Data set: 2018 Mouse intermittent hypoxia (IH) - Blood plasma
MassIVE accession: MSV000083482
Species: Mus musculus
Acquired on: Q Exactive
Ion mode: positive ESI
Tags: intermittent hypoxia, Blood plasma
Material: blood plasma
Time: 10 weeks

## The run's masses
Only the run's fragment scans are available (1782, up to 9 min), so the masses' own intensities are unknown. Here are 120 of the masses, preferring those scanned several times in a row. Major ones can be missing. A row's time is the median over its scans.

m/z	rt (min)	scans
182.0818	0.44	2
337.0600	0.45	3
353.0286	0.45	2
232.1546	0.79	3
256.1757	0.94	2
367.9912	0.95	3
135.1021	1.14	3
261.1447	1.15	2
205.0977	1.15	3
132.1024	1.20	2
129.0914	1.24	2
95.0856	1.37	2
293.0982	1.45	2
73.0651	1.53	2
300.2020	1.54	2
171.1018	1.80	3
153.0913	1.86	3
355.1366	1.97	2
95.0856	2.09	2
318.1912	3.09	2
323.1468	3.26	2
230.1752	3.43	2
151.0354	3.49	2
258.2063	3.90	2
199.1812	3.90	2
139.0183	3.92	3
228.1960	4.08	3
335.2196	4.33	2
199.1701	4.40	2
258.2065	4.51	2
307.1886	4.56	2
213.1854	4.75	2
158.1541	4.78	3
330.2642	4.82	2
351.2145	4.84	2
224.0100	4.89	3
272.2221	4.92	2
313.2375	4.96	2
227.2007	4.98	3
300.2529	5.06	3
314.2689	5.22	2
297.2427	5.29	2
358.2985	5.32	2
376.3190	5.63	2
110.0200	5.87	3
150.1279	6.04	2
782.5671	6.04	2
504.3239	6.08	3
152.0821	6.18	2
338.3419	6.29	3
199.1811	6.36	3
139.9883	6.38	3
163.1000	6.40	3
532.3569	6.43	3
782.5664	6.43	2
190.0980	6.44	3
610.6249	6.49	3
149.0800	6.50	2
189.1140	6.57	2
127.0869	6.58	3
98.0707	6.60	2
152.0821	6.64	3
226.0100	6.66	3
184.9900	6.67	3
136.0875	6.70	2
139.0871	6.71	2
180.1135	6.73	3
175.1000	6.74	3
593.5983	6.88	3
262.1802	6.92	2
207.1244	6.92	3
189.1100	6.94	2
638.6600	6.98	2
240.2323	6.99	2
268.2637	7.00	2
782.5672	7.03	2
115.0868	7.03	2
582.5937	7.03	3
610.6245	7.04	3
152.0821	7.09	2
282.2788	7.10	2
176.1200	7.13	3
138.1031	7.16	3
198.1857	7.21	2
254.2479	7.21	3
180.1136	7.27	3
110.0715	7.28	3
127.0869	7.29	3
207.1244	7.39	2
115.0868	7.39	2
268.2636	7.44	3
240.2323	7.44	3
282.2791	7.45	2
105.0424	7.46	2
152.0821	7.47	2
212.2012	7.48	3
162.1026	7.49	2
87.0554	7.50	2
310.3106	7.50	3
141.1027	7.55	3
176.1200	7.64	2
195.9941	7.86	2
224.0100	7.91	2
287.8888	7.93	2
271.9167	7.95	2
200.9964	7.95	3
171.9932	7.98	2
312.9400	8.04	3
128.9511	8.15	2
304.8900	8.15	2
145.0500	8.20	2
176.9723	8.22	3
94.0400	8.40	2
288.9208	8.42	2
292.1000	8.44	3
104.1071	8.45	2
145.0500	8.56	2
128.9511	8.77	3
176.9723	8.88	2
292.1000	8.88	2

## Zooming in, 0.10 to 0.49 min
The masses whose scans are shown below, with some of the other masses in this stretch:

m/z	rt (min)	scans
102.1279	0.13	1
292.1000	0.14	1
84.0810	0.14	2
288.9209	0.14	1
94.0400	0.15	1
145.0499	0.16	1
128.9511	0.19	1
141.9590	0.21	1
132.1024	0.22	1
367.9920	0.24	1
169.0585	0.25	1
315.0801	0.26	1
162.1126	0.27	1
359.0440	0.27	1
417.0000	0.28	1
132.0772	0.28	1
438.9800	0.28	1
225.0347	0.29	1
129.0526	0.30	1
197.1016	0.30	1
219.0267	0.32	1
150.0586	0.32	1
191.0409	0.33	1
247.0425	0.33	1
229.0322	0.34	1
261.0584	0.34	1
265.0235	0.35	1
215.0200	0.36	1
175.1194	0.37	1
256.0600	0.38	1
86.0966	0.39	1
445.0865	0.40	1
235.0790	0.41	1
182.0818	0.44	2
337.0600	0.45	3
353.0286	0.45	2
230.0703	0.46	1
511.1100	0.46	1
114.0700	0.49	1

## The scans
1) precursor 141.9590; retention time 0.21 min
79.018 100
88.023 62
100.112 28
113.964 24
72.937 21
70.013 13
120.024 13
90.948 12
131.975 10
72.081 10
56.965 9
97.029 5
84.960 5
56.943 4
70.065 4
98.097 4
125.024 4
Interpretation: Neutral losses: CO to 113.964.

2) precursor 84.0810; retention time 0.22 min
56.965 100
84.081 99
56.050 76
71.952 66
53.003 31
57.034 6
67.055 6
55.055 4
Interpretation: Ion formula C5H10N+; adduct and structure open.

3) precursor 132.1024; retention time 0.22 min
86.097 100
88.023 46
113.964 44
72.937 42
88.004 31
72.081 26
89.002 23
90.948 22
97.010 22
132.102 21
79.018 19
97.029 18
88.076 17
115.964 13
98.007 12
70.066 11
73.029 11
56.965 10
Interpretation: Tentative composition C6H14NO2+. Some main peaks are unassigned, so the spectrum may be mixed.

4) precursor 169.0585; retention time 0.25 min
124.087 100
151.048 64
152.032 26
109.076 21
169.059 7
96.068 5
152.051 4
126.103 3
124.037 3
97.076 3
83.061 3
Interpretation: Ion formula C5H10N2NaO3+; adduct and structure open. Some main peaks are unassigned, so the spectrum may be mixed.

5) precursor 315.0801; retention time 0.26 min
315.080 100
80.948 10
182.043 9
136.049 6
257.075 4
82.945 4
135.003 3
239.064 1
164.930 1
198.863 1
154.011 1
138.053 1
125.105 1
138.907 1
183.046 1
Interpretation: Ion formula C10H16N2NaO8+; adduct and structure open. Confidence 0.99. Class: Carboxylic acids and derivatives.
Peak assignments:
- 135.003 C2H3N2O5+
- 154.011 C4H5NNaO4+
- 182.043 C6H9NNaO4+
- 239.064 C8H12N2NaO5+ loss of C2H4O3
- 257.075 C8H14N2NaO6+ loss of C2H2O2
- 315.080 precursor

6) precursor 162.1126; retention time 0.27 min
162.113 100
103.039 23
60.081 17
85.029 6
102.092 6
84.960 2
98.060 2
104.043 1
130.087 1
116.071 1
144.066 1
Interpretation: Ion formula C7H16NO3+; adduct and structure open. Confidence 1.00.
Peak assignments:
- 60.081 C3H10N+
- 85.029 C4H5O2+
- 98.060 C5H8NO+
- 102.092 C5H12NO+ loss of C2H4O2
- 103.039 C4H7O3+ loss of C3H9N
- 116.071 C5H10NO2+ loss of C2H6O
- 130.087 C6H12NO2+ loss of CH4O
- 162.113 precursor

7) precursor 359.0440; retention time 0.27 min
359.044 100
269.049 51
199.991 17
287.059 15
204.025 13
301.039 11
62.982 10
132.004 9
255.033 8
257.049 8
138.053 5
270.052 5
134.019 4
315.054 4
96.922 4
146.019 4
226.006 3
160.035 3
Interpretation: Candidate ion formulas, none certain: C15H11N4O5S+ 0.15.

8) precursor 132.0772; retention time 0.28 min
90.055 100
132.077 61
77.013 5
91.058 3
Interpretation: [M+H]+ of C4H9N3O2, probably Creatine, CN(CC(=O)O)C(=N)N. Confidence 0.86. Class: Carboxylic acids and derivatives.
Possible structures for C4H9N3O2 [M+H]+ (probability):
- Creatine, CN(CC(=O)O)C(=N)N: 0.86
- none of these: 0.14
Peak assignments:
- 90.055 C3H8NO2+ loss of CH2N2
- 132.077 precursor

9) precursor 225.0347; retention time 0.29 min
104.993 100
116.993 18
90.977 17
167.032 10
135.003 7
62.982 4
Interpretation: Candidate ion formulas, none certain: C7H14O4PS+ 0.34.

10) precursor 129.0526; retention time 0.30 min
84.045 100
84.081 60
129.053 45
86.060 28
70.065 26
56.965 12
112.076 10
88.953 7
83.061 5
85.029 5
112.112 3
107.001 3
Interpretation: By mass alone: 85.029 C4H5O2+, 84.045 C4H6NO+, 83.061 C4H7N2+.

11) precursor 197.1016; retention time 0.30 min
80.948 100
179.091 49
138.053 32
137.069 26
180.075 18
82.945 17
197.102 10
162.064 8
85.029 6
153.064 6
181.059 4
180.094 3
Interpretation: Likely formula C6H14N4O2 ([M+Na]+, ion C6H14N4NaO2+). Confidence 0.98. Class: Carboxylic acids and derivatives.
Possible structures for C6H14N4O2 [M+Na]+ (probability):
- Arginine, NC(N)=NCCCC(N)C(=O)O: 0.28
- none of these: 0.72
Peak assignments:
- 85.029 C4H5O2+
- 137.069 C5H10N2NaO+ loss of CH4N2O
- 138.053 C5H9NNaO2+ loss of CH5N3
- 153.064 C5H10N2NaO2+ loss of CH4N2
- 179.091 C6H12N4NaO+ loss of H2O
- 180.075 C6H11N3NaO2+ loss of NH3
- 197.102 precursor

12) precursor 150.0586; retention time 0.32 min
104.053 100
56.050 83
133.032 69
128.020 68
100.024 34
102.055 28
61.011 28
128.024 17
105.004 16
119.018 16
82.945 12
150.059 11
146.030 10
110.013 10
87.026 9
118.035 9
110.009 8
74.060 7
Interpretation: C5H11NO2S, seen as [M+H]+; assigned to Methionine, CSCCC(N)C(=O)O. Confidence 0.91. Class: Carboxylic acids and derivatives.
Possible structures for C5H11NO2S [M+H]+ (probability):
- Methionine, CSCCC(N)C(=O)O: 0.91
- none of these: 0.09
Peak assignments:
- 56.050 C3H6N+ loss of C2H6O2S
- 61.011 C2H5S+ loss of C3H7NO2
- 74.060 C3H8NO+ loss of C2H4OS
- 87.026 C4H7S+ loss of CH5NO2
- 102.055 C4H8NO2+ loss of CH4S
- 104.053 C4H10NS+ loss of CH2O2
- 133.032 C5H9O2S+ loss of NH3
- 150.059 precursor

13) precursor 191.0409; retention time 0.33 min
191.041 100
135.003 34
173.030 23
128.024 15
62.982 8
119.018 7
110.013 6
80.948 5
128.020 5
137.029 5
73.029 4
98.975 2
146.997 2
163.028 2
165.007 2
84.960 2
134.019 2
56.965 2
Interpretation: Neutral losses: H2O to 173.030.

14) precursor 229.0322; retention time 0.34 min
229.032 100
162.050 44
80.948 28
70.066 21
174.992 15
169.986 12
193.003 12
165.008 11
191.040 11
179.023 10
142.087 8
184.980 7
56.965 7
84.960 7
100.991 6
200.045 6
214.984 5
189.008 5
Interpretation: Unknown.

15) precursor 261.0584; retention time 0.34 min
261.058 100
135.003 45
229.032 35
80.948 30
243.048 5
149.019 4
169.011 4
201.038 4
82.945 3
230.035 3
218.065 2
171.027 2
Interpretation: Likely formula C8H14O8 ([M+Na]+, ion C8H14NaO8+).

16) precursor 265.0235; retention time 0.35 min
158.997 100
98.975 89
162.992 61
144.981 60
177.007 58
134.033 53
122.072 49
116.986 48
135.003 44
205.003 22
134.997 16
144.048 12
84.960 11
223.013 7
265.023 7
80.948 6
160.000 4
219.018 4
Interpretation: Likely calcium adduct ion: CaC7H13O8+. Confidence 0.92.

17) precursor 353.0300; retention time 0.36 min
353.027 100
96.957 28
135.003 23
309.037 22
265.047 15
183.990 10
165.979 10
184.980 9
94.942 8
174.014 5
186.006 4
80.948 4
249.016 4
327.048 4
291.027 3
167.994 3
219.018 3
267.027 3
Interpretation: Likely metal adduct ion. Confidence 0.56.

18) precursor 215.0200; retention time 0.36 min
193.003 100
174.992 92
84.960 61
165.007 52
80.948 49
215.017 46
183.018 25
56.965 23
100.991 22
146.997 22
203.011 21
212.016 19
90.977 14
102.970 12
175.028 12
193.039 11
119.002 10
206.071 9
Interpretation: Likely calcium adduct ion: CaC5H12O5Na+. Confidence 0.74.

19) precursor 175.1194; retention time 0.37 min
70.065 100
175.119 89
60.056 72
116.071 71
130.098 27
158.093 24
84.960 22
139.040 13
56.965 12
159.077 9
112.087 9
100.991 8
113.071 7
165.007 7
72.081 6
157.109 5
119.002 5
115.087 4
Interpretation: Appears at about the same time as scan 11, and the two masses fit one molecule, C6H14N4O2, as [M+Na]+ there and [M+H]+ here. C6H14N4O2, [M+H]+: Arginine or an isomer (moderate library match). N=C(N)NCCCC(N)C(=O)O.
Peak assignments:
- 70.065 C4H8N+
- 72.081 C4H10N+
- 112.087 C5H10N3+ loss of CH5NO2
- 113.071 C5H9N2O+ loss of CH6N2O
- 115.087 C5H11N2O+ loss of CH4N2O
- 116.071 C5H10NO2+ loss of CH5N3
- 130.098 C5H12N3O+ loss of CH3NO
- 157.109 C6H13N4O+ loss of H2O
- 158.093 C6H12N3O2+ loss of NH3
- 175.119 precursor

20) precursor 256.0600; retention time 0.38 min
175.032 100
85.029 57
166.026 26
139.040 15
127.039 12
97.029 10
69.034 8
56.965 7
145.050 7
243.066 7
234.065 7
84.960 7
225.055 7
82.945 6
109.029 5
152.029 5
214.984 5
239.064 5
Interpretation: By mass alone: 145.050 C6H9O4+, 139.040 C7H7O3+, 127.039 C6H7O3+, 109.029 C6H5O2+, 97.029 C5H5O2+, 85.029 C4H5O2+, 69.034 C4H5O+.

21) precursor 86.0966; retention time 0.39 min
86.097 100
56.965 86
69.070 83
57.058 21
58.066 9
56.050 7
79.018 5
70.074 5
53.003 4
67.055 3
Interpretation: Ion formula C5H12N+; adduct and structure open. Confidence 1.00.
Possible structures (probability):
- 1-amino-2-methylbutan-2-ol, CCC(C)(O)CN as [M+H-H2O]+: 0.05
- 2-methylbutan-1-imine, CCC(C)C=N as [M+H]+: 0.05
- none of these: 0.90
Peak assignments:
- 56.050 C3H6N+ loss of C2H6
- 58.066 C3H8N+ loss of C2H4
- 69.070 C5H9+ loss of NH3
- 86.097 precursor

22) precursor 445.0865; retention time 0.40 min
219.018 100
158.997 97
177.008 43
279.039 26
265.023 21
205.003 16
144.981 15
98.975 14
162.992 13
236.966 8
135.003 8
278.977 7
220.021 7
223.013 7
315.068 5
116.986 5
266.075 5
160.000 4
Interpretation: Neutral losses: C6H12O6 to 265.023. Candidate ion formulas, none certain: C19H22N2NaO5S2+ 0.19.

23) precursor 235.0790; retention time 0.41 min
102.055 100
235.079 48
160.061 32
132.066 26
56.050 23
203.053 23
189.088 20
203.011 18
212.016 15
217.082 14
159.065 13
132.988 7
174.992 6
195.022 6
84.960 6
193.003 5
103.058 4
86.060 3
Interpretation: Ion formula C7H16NaO7+; adduct and structure open. A better scan would help confirm this. Some main peaks are unassigned, so the spectrum may be mixed.

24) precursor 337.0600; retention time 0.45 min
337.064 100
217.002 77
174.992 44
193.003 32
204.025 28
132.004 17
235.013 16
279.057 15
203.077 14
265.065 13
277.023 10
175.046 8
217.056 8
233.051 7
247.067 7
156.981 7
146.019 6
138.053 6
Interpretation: Candidate ion formulas, none certain: C13H13N4O5S+ 0.28.

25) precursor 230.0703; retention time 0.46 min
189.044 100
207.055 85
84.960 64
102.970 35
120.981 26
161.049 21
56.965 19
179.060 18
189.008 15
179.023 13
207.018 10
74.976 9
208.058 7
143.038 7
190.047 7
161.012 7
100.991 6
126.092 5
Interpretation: Likely calcium adduct ion: CaC8H16NO4+. Confidence 0.73.

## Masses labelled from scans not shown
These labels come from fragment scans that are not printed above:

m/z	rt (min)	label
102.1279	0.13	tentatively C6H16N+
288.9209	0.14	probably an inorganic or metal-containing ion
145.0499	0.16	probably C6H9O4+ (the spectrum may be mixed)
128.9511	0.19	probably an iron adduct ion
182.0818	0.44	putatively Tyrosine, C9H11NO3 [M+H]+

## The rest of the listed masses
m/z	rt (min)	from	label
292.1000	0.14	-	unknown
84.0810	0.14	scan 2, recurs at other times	probably C5H10N+ (perhaps background, or a peak's tail)
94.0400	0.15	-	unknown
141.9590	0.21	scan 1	unknown
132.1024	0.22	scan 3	tentatively C6H14NO2+ (the spectrum may be mixed)
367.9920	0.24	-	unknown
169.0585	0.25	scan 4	probably C5H10N2NaO3+ (the spectrum may be mixed)
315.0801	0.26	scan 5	C10H16N2NaO8+
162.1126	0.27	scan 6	C7H16NO3+
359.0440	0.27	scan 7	unknown
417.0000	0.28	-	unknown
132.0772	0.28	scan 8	likely Creatine, C4H9N3O2 [M+H]+
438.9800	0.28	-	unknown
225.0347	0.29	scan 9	unknown
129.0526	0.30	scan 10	unknown
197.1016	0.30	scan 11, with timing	probably [M+Na]+ of the molecule that gives 175.1194 (tentatively Arginine or an isomer)
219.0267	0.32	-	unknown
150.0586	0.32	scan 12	Methionine, C5H11NO2S [M+H]+
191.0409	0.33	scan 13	unknown
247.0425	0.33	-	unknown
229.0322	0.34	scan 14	unknown
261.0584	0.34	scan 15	probably C8H14O8 [M+Na]+
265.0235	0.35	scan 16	probably a calcium adduct ion
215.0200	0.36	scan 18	probably a calcium adduct ion
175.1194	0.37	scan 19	tentatively Arginine or an isomer, C6H14N4O2 [M+H]+
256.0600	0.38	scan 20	unknown
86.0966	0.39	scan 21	C5H12N+
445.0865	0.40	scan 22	unknown
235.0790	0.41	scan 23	probably C7H16NaO7+ (the spectrum may be mixed)
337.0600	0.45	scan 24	unknown
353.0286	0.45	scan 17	probably a metal adduct ion
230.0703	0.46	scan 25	probably a calcium adduct ion
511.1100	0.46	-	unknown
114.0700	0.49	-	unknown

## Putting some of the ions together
- At 0.37 min, 2 masses probably come from one molecule, tentatively Arginine or an isomer (C6H14N4O2): 175.1194 [M+H]+ and 197.1016 [M+Na]+.